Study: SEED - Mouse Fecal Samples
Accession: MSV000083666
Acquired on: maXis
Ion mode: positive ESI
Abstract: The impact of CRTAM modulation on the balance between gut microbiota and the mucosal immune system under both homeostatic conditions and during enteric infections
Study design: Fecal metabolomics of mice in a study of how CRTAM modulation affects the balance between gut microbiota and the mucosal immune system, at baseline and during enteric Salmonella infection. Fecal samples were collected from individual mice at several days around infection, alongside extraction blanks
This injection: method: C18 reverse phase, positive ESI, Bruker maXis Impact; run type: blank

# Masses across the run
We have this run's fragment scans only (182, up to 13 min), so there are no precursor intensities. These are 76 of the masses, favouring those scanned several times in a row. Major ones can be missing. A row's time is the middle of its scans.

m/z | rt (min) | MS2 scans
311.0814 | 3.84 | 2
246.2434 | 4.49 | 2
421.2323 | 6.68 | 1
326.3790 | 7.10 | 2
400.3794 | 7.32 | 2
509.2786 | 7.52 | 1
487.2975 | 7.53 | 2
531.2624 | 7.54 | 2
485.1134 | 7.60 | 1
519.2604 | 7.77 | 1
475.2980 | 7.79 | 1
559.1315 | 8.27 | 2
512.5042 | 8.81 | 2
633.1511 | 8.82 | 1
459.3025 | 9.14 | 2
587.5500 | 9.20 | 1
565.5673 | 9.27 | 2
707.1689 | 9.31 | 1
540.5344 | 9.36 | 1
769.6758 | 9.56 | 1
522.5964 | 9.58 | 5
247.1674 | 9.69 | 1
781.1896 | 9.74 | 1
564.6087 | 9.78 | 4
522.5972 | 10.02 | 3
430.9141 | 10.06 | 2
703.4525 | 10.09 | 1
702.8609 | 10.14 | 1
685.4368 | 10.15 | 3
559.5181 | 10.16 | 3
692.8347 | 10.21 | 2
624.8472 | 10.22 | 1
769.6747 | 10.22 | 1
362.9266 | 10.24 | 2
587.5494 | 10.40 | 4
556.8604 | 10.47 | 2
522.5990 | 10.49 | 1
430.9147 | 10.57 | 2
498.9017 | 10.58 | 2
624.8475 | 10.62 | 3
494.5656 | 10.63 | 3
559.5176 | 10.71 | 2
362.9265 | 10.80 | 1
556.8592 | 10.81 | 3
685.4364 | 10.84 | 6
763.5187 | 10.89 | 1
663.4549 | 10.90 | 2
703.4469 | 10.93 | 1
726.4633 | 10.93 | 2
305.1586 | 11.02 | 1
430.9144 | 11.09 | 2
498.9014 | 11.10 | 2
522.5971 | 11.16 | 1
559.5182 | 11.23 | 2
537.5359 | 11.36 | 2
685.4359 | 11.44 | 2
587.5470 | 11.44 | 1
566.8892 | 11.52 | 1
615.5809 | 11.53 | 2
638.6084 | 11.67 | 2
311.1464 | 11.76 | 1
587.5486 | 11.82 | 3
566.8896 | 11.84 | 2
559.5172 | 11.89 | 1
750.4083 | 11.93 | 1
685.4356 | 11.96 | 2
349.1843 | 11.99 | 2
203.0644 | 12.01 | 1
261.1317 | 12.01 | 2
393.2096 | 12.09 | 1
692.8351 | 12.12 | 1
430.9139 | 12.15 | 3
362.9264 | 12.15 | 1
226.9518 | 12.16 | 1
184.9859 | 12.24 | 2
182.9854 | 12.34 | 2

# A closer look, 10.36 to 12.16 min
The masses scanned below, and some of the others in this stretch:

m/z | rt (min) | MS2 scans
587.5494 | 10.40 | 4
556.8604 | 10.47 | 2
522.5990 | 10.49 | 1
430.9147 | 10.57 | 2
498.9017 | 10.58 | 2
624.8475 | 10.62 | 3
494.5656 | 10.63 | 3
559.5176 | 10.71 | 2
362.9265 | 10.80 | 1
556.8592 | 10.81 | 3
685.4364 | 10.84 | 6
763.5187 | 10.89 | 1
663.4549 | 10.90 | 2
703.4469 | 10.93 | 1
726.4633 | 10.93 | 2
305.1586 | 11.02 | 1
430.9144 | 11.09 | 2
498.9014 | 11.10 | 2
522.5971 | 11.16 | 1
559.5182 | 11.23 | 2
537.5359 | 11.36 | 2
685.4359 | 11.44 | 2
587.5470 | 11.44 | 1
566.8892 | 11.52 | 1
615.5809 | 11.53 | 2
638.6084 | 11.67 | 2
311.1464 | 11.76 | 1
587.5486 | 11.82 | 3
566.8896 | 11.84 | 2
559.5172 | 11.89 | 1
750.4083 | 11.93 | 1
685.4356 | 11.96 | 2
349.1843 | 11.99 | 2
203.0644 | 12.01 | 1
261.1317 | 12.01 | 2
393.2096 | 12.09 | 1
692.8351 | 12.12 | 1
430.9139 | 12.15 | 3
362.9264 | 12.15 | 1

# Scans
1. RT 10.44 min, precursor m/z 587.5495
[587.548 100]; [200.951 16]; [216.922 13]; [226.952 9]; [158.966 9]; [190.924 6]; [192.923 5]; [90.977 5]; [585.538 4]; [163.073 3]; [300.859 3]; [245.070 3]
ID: Reads as inorganic or metal-containing ion.

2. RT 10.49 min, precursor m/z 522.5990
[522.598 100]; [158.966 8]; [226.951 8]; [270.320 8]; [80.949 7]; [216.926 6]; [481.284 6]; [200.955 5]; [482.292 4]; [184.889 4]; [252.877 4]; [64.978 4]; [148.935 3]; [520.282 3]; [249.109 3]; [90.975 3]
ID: Reads as inorganic or metal-containing ion.

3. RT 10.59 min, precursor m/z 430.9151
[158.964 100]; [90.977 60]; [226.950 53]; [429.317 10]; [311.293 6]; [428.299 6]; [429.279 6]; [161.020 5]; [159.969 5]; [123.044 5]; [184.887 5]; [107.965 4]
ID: Reads as salt cluster ion.

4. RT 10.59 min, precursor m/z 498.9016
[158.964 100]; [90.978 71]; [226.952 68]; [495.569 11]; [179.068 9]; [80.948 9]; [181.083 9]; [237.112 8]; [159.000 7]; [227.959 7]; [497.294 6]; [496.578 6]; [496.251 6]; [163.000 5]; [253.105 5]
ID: Reads as salt cluster ion.

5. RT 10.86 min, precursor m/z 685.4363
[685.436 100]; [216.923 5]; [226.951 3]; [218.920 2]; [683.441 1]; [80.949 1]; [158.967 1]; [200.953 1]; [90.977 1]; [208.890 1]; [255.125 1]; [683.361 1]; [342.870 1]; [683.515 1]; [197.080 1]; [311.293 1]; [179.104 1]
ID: Composition C42H63NaO4P+; not identified further. This ion alone may not settle the call.

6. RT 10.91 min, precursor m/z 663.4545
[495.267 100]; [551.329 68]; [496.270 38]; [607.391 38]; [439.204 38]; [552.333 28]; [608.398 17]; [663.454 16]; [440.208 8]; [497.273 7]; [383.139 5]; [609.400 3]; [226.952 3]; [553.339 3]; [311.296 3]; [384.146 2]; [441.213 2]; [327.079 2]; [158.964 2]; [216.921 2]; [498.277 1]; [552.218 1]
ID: C42H63O4P, seen as [M+H]+. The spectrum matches Tris(2,4-di-tert-butylphenyl)phosphate, CC(C)(C)c1ccc(OP(=O)(Oc2ccc(C(C)(C)C)cc2C(C)(C)C)Oc2ccc(C(C)(C)C)cc2C(C)(C)C)c(C(C)(C)C)c1 (MSI level 2).
Annotated peaks:
607.391 C38H56O4P+ (C4H8 lost)
551.329 C34H48O4P+
495.267 C30H40O4P+
439.204 C26H32O4P+
383.139 C22H24O4P+

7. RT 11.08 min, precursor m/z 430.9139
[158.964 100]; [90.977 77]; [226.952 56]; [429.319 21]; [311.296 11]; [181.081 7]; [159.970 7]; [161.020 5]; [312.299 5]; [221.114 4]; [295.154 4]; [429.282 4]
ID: Reads as salt cluster ion.

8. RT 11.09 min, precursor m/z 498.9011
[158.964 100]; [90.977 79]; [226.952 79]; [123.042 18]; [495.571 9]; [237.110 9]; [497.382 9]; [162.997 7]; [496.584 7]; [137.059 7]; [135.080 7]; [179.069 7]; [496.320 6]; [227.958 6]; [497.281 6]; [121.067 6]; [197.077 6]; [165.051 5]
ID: Reads as salt cluster ion.

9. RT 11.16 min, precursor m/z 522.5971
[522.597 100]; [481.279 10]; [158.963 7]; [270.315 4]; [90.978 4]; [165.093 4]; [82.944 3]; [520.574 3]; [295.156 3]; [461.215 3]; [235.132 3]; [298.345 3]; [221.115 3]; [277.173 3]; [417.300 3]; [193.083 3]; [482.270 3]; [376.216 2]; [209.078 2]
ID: Ion formula probably C36H76N+. The call may need more than this one scan.

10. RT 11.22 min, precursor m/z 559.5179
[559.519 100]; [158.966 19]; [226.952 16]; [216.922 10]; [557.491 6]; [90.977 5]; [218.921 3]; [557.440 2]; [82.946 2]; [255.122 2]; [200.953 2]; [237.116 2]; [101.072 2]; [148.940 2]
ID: Reads as inorganic or metal-containing ion.

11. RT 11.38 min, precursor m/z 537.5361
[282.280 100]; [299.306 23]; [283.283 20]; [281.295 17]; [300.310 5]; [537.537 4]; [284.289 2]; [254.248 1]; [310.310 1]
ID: Tentatively N-[2-(hexadecanoylamino)ethyl]hexadecanamide, CCCCCCCCCCCCCCCC(=O)NCCNC(=O)CCCCCCCCCCCCCCC or a related isomer (C34H68N2O2, [M+H]+). Likely class: Fatty Acyls.
Annotated peaks:
537.537 C34H69N2O2+ precursor
299.306 C18H39N2O+
282.280 C18H36NO+
281.295 C18H37N2+

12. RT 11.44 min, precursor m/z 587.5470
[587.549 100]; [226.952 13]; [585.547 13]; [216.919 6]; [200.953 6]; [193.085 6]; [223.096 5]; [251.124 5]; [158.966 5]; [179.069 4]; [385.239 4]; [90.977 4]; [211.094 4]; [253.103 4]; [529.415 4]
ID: Reads as inorganic or metal-containing ion. This scan alone may not settle the call.

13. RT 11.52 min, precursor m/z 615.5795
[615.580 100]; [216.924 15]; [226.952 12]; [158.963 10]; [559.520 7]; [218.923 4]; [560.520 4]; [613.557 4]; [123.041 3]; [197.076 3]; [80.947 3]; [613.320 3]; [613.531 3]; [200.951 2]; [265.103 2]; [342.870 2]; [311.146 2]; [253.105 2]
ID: Reads as inorganic or metal-containing ion. This scan alone may not settle the call.

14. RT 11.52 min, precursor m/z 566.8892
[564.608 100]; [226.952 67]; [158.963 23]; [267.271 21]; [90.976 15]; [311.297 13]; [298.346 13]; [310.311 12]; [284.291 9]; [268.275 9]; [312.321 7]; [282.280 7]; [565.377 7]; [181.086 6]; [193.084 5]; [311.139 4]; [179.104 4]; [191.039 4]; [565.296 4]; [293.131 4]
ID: Reads as salt cluster ion.

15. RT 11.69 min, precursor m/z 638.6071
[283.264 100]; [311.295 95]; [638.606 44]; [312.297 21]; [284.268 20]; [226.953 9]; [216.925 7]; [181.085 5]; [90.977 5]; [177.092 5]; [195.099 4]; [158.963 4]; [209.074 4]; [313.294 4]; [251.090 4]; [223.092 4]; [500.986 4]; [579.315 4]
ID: Ion formula probably C40H80NO4+.
Annotated peaks:
638.606 C40H80NO4+ precursor
311.295 C20H39O2+
283.264 C18H35O2+
195.099 C11H15O3+
181.085 C10H13O3+
177.092 C11H13O2+

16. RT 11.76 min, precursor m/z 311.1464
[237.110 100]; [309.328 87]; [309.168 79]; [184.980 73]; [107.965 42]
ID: Ion formula probably C14H24NaO6+. Some main peaks are unassigned, so the spectrum may be mixed.

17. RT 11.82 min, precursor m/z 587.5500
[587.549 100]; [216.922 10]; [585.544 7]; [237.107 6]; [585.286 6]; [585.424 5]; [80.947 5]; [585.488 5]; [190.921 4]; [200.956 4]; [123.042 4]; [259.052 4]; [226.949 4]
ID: Reads as inorganic or metal-containing ion. This scan alone may not settle the call.

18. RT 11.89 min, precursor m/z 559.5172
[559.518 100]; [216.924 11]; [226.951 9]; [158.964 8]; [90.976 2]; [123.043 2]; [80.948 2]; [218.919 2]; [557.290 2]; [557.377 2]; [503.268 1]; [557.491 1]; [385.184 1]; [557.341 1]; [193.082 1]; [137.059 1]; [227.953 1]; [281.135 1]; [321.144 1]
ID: Reads as inorganic or metal-containing ion.

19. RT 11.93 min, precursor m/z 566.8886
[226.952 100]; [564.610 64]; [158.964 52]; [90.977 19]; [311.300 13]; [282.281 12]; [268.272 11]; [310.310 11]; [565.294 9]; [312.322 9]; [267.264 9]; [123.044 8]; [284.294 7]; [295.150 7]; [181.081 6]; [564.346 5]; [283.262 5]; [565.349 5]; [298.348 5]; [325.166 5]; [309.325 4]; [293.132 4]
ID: Reads as salt cluster ion.

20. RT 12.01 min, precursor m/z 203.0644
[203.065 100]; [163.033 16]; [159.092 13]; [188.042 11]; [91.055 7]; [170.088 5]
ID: Ion formula probably C11H11N2S+.
Structure candidates for C11H10N2S [M+H]+, most likely first:
1,6-dimethyl-[1,3]thiazolo[3,2-a]benzimidazole, Cc1ccc2c(c1)nc1scc(C)n12 (11%)
other (89%)
Annotated peaks:
203.065 C11H11N2S+ precursor
163.033 C8H7N2S+ (C3H4 lost)
159.092 C10H11N2+ (CS lost)
91.055 C7H7+

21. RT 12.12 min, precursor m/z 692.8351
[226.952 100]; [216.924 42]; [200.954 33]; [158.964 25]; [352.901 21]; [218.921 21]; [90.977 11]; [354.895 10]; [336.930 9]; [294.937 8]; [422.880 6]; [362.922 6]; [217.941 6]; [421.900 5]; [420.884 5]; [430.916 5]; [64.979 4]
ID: Reads as inorganic or metal-containing ion.

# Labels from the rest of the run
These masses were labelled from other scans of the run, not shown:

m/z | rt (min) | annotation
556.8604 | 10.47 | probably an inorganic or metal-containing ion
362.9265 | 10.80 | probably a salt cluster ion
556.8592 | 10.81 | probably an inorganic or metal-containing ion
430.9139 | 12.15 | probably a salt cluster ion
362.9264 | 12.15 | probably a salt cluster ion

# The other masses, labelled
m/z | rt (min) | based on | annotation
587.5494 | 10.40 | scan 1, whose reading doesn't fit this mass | unknown
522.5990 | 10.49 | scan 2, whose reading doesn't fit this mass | unknown
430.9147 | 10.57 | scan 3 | probably a salt cluster ion
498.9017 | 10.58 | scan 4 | probably a salt cluster ion
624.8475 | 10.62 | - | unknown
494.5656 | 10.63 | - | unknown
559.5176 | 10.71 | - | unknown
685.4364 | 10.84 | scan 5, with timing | probably [M+Na]+ of the molecule that gives 663.4549 (putatively Tris(2,4-di-tert-butylphenyl)phosphate), usually a lab contaminant
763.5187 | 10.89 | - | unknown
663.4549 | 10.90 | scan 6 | putatively Tris(2,4-di-tert-butylphenyl)phosphate, C42H63O4P [M+H]+, usually a lab contaminant
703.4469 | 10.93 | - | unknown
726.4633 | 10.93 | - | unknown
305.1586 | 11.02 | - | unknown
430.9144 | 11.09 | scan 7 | probably a salt cluster ion
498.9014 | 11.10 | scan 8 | probably a salt cluster ion
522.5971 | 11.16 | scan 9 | tentatively C36H76N+
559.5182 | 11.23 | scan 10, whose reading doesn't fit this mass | unknown
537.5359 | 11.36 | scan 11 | tentatively N-[2-(hexadecanoylamino)ethyl]hexadecanamide or an isomer, C34H68N2O2 [M+H]+, usually a lab contaminant
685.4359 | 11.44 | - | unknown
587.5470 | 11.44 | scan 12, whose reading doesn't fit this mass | unknown
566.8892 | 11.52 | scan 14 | probably a salt cluster ion
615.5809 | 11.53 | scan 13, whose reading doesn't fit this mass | unknown
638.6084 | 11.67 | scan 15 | tentatively C40H80NO4+
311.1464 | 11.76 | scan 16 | tentatively C14H24NaO6+ (the spectrum may be mixed)
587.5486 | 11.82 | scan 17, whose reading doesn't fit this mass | unknown
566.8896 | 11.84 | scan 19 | probably a salt cluster ion
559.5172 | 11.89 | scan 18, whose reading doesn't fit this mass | unknown
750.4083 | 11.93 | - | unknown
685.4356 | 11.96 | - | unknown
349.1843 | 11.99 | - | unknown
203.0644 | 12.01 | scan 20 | tentatively C11H11N2S+
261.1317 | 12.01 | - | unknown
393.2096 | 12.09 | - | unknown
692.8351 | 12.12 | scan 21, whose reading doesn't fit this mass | unknown

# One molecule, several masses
- At 10.90 min, 2 masses probably come from one molecule, putatively Tris(2,4-di-tert-butylphenyl)phosphate (C42H63O4P), usually a lab contaminant: 663.4549 [M+H]+ and 685.4364 [M+Na]+.